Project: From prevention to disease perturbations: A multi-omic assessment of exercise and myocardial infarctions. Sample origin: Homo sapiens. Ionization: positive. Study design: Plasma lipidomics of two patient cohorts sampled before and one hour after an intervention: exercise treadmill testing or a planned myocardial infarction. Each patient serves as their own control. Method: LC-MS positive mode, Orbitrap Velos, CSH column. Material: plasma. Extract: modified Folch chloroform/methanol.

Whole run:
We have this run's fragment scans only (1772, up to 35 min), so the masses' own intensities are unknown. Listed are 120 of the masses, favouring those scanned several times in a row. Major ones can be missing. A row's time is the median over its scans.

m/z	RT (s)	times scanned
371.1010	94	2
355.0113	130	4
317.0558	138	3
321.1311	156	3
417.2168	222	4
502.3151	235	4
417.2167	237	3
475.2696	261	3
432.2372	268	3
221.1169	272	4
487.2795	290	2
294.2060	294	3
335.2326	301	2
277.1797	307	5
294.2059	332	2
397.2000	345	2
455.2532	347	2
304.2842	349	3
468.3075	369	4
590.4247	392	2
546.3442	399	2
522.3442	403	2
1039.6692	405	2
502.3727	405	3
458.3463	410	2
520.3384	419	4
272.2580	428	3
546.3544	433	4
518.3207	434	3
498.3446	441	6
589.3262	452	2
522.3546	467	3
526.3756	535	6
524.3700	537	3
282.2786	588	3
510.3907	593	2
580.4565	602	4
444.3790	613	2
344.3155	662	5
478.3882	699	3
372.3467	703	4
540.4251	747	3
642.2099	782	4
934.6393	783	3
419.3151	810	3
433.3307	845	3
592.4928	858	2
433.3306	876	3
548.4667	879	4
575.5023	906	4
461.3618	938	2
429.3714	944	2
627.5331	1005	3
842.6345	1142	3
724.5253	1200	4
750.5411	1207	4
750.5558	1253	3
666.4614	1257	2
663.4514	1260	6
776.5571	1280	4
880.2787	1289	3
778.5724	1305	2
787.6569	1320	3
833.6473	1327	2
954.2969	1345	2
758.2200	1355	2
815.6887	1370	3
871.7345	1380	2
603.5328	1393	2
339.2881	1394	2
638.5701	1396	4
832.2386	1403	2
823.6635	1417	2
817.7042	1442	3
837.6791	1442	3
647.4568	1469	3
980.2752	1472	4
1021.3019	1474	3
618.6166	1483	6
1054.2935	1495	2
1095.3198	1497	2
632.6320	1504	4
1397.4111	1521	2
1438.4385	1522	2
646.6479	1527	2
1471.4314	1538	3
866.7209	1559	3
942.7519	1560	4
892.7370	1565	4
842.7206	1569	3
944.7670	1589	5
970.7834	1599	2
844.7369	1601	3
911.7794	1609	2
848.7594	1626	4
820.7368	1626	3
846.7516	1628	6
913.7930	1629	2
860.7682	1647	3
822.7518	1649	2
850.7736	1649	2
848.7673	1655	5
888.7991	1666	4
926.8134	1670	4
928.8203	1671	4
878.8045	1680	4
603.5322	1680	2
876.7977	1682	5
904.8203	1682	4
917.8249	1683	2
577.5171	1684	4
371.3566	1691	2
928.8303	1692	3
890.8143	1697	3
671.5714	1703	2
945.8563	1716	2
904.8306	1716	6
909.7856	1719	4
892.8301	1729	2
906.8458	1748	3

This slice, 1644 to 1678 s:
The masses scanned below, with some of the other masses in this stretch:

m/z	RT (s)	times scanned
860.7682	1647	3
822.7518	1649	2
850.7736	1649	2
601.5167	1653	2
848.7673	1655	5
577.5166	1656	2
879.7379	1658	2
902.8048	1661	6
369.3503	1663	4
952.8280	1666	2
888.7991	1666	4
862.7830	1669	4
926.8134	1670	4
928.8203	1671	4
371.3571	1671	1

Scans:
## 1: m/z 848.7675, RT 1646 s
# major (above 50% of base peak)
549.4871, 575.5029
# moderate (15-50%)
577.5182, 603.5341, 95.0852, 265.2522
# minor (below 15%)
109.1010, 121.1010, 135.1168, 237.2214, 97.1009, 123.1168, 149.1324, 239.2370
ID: triacylglycerol; TG 50:2; C53H98O6; [M+NH4]+.
Assigned peaks: 95.0852 C7H11+ | 97.1009 C7H13+ | 109.1010 C8H13+ | 121.1010 C9H13+ | 123.1168 C9H15+ | 135.1168 C10H15+ | 149.1324 C11H17+ | 237.2214 C16H29O+ | 239.2370 C16H31O+ | 265.2522 C18H33O+ | 549.4871 C35H65O4+ | 575.5029 C37H67O4+ | 577.5182 C37H69O4+ | 603.5341 C39H71O4+

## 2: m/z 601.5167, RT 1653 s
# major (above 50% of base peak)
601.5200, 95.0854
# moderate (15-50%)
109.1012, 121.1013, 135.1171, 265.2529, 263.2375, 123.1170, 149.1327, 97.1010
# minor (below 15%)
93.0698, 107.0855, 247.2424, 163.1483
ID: Tentative composition C39H69O4+.
Assigned peaks: 93.0698 C7H9+ | 95.0854 C7H11+ | 97.1010 C7H13+ | 107.0855 C8H11+ | 109.1012 C8H13+ | 121.1013 C9H13+ | 123.1170 C9H15+ | 135.1171 C10H15+ | 149.1327 C11H17+ | 163.1483 C12H19+ | 247.2424 C18H31+ | 263.2375 C18H31O+ | 265.2529 C18H33O+ | 601.5200 C39H69O4+ (precursor)

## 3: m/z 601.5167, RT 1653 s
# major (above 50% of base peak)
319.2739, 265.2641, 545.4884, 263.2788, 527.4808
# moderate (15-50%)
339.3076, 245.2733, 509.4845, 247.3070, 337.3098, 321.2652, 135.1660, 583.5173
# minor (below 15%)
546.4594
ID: Tentative composition C39H69O4+. A better scan would help confirm this. Much of the strong signal is not assigned to this ion.

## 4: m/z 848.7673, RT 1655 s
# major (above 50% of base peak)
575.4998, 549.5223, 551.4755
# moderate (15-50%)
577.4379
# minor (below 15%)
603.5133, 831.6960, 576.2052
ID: Composition C53H102NO6+; not identified further. A better scan would help confirm this.

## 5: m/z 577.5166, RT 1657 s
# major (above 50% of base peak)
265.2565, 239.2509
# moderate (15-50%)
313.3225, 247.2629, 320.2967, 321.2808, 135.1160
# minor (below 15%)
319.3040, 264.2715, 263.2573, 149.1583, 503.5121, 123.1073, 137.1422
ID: Tentative composition C37H69O4+. Much of the strong signal is not assigned to this ion.

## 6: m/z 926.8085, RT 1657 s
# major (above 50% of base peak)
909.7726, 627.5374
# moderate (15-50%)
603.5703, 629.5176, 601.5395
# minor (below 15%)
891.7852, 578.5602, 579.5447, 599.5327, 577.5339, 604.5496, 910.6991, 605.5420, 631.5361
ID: Tentative composition C59H106NO6+. The selected precursor is its M+2 isotope peak.

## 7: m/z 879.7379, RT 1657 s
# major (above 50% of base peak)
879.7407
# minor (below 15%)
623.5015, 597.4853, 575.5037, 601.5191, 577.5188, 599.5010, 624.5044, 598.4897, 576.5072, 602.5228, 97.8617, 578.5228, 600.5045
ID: Likely formula C55H100O6 ([M+Na]+, ion C55H100NaO6+). Likely class: Glycerolipids.
Assigned peaks: 575.5037 C37H67O4+ | 577.5188 C37H69O4+ | 601.5191 C39H69O4+ | 623.5015 C39H68NaO4+ | 879.7407 C55H100NaO6+ (precursor)

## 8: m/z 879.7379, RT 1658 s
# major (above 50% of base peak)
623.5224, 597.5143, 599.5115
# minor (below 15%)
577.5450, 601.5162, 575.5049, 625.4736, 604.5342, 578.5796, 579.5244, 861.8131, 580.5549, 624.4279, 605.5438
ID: Composition C55H100NaO6+; not identified further. A better scan would help confirm this.

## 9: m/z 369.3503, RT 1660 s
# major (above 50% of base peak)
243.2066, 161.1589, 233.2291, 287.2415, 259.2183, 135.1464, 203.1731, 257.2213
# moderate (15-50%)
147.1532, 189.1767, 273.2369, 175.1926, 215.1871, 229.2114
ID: Composition C27H45+; not identified further. A better scan would help confirm this. Much of the strong signal is not assigned to this ion.

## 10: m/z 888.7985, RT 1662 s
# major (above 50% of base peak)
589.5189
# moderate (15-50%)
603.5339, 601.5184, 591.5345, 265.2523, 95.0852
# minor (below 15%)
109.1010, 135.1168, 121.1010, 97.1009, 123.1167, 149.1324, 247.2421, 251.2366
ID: [M+NH4]+ of TG 53:3, C56H102O6 (rule-based lipid annotation). Sum composition; the individual chains are not resolved.
Assigned peaks: 95.0852 C7H11+ | 97.1009 C7H13+ | 109.1010 C8H13+ | 121.1010 C9H13+ | 123.1167 C9H15+ | 135.1168 C10H15+ | 149.1324 C11H17+ | 247.2421 C18H31+ | 251.2366 C17H31O+ | 265.2523 C18H33O+ | 589.5189 C38H69O4+ | 591.5345 C38H71O4+ | 601.5184 C39H69O4+ | 603.5339 C39H71O4+

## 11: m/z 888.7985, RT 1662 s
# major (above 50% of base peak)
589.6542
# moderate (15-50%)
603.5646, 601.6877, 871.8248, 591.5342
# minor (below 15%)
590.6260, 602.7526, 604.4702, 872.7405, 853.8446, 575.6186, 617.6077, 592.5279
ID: Composition C56H106NO6+; not identified further.

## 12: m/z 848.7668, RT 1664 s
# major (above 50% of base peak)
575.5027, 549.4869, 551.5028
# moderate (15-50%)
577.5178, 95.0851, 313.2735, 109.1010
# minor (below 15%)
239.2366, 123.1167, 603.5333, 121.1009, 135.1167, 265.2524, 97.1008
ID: Level 3: TG 50:2 | C53H98O6 | [M+NH4]+. Sum composition; the individual chains are not resolved.
Assigned peaks: 95.0851 C7H11+ | 97.1008 C7H13+ | 109.1010 C8H13+ | 121.1009 C9H13+ | 123.1167 C9H15+ | 135.1167 C10H15+ | 239.2366 C16H31O+ | 265.2524 C18H33O+ | 313.2735 C19H37O3+ | 549.4869 C35H65O4+ | 551.5028 C35H67O4+ | 575.5027 C37H67O4+ | 577.5178 C37H69O4+ | 603.5333 C39H71O4+

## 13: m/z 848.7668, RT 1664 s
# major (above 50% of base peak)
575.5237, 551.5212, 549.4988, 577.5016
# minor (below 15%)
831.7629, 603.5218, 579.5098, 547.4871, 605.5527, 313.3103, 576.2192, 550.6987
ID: Tentative composition C53H102NO6+.

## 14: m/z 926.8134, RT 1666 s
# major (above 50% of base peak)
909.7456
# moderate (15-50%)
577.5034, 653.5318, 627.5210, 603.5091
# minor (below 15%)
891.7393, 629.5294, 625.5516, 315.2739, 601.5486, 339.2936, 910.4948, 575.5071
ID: Tentative composition C59H108NO6+. A better scan would help confirm this. Much of the strong signal is not assigned to this ion.

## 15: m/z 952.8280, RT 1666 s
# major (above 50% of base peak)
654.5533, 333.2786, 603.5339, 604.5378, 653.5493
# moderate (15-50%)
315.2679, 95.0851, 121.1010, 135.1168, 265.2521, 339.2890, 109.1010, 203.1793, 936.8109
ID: [M+NH4]+ of TG 58:6, C61H106O6 (rule-based lipid annotation).
Assigned peaks: 95.0851 C7H11+ | 109.1010 C8H13+ | 121.1010 C9H13+ | 135.1168 C10H15+ | 203.1793 C15H23+ | 265.2521 C18H33O+ | 315.2679 C22H35O+ | 333.2786 C22H37O2+ | 339.2890 C21H39O3+ | 603.5339 C39H71O4+ | 653.5493 C43H73O4+ | 936.8109 C61H108O6+•

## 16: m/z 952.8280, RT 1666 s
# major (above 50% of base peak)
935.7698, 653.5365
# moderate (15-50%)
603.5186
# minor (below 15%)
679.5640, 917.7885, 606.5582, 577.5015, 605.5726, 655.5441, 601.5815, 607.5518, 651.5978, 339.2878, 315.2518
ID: Composition C61H110NO6+; not identified further. A better scan would help confirm this. Much of the strong signal is not assigned to this ion.

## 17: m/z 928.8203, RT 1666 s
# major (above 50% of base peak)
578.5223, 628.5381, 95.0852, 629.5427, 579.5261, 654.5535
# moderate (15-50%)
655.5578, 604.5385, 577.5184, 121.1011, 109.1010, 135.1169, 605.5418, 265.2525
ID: Composition C59H108NO6+; not identified further. Likely class: Glycerolipids. The selected precursor is its M+2 isotope peak.

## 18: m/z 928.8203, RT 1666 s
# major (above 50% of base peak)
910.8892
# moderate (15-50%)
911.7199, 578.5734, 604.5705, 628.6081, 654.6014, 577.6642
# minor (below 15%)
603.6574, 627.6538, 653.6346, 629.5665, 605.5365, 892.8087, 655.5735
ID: Tentative composition C59H108NO6+. The selected precursor is its M+2 isotope peak.

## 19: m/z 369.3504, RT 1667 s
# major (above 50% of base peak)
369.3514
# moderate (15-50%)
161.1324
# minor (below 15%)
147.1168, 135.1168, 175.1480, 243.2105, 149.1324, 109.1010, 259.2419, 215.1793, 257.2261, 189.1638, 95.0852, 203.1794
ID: Composition C27H45+; not identified further. Likely class: Steroids and steroid derivatives.
Assigned peaks: 95.0852 C7H11+ | 109.1010 C8H13+ | 135.1168 C10H15+ | 147.1168 C11H15+ | 149.1324 C11H17+ | 161.1324 C12H17+ | 175.1480 C13H19+ | 189.1638 C14H21+ | 203.1794 C15H23+ | 215.1793 C16H23+ | 243.2105 C18H27+ | 257.2261 C19H29+ | 259.2419 C19H31+ | 369.3514 C27H45+ (precursor)

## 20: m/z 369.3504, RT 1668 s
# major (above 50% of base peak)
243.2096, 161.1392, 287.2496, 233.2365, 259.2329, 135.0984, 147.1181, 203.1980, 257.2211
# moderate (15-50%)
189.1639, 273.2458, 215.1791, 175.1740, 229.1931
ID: Tentative composition C27H45+. Much of the strong signal is not assigned to this ion.

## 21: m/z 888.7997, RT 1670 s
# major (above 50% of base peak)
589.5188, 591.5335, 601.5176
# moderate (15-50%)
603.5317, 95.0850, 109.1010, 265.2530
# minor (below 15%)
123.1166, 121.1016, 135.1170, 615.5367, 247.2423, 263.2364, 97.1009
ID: triacylglycerol; TG 53:3; C56H102O6; [M+NH4]+.
Assigned peaks: 95.0850 C7H11+ | 97.1009 C7H13+ | 109.1010 C8H13+ | 121.1016 C9H13+ | 123.1166 C9H15+ | 135.1170 C10H15+ | 247.2423 C18H31+ | 263.2364 C18H31O+ | 265.2530 C18H33O+ | 589.5188 C38H69O4+ | 591.5335 C38H71O4+ | 601.5176 C39H69O4+ | 603.5317 C39H71O4+ | 615.5367 C40H71O4+

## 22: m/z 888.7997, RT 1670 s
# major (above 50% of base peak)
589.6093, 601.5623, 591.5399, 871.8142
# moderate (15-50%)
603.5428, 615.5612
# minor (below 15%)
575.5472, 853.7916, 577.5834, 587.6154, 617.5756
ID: Tentative composition C56H106NO6+.

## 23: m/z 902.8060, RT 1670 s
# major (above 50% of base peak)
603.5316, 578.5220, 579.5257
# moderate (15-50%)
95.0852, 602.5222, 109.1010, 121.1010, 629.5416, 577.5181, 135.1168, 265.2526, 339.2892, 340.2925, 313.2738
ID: Tentative composition C57H106NO6+.

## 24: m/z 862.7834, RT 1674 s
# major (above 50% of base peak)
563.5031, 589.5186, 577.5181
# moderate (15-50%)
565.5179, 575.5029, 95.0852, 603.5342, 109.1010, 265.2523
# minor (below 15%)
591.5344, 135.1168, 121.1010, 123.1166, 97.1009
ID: Level 3: TG 51:2 | C54H100O6 | [M+NH4]+.
Assigned peaks: 95.0852 C7H11+ | 97.1009 C7H13+ | 109.1010 C8H13+ | 121.1010 C9H13+ | 123.1166 C9H15+ | 135.1168 C10H15+ | 265.2523 C18H33O+ | 563.5031 C36H67O4+ | 565.5179 C36H69O4+ | 575.5029 C37H67O4+ | 577.5181 C37H69O4+ | 589.5186 C38H69O4+ | 591.5344 C38H71O4+ | 603.5342 C39H71O4+

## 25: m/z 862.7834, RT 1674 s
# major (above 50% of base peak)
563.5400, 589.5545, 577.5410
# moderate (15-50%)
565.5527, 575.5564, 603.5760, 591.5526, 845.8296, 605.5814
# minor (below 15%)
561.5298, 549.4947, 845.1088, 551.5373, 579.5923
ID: Tentative composition C54H104NO6+. Likely class: Glycerolipids.
Assigned peaks: 563.5400 C37H71O3+ | 565.5527 C37H73O3+ | 589.5545 C39H73O3+

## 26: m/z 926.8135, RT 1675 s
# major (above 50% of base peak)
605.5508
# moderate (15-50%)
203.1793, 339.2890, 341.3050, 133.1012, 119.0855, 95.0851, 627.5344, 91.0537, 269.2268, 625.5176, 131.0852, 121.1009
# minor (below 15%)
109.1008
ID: triacylglycerol; TG 56:5; C59H104O6; [M+NH4]+. Only the total of carbons and double bonds is known.
Assigned peaks: 91.0537 C7H7+ | 95.0851 C7H11+ | 109.1008 C8H13+ | 119.0855 C9H11+ | 121.1009 C9H13+ | 131.0852 C10H11+ | 133.1012 C10H13+ | 203.1793 C15H23+ | 269.2268 C20H29+ | 339.2890 C21H39O3+ | 341.3050 C21H41O3+ | 605.5508 C39H73O4+ | 625.5176 C41H69O4+ | 627.5344 C41H71O4+

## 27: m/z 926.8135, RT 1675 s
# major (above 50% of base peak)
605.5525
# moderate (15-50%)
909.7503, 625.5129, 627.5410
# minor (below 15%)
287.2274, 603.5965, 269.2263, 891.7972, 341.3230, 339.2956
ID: Composition C59H108NO6+; not identified further. Likely class: Glycerolipids.
Assigned peaks: 605.5525 C42H71NO+•

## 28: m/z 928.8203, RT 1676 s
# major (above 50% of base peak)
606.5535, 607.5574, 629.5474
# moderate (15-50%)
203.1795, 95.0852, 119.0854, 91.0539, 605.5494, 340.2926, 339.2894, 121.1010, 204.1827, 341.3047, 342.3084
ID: Tentative composition C59H108NO6+. Likely class: Glycerolipids. The selected precursor is its M+2 isotope peak.

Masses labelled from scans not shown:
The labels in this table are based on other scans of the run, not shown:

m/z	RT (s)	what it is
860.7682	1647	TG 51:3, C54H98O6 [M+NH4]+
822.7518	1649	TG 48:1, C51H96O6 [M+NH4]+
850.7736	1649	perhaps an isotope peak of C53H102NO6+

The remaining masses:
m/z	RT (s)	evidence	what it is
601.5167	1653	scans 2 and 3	tentatively C39H69O4+
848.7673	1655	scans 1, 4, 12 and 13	TG 50:2, C53H98O6 [M+NH4]+
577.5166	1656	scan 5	tentatively C37H69O4+ (the spectrum may be mixed)
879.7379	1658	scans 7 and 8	probably C55H100O6 [M+Na]+
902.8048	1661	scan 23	perhaps an isotope peak of C57H106NO6+
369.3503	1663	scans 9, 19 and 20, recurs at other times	probably C27H45+ (the spectrum may be mixed) (perhaps background, or a peak's tail)
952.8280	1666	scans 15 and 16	TG 58:6, C61H106O6 [M+NH4]+
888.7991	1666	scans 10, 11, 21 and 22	TG 53:3, C56H102O6 [M+NH4]+
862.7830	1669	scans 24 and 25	TG 51:2, C54H100O6 [M+NH4]+
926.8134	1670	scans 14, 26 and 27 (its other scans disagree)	TG 56:5, C59H104O6 [M+NH4]+
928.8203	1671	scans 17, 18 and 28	perhaps an isotope peak of C59H108NO6+
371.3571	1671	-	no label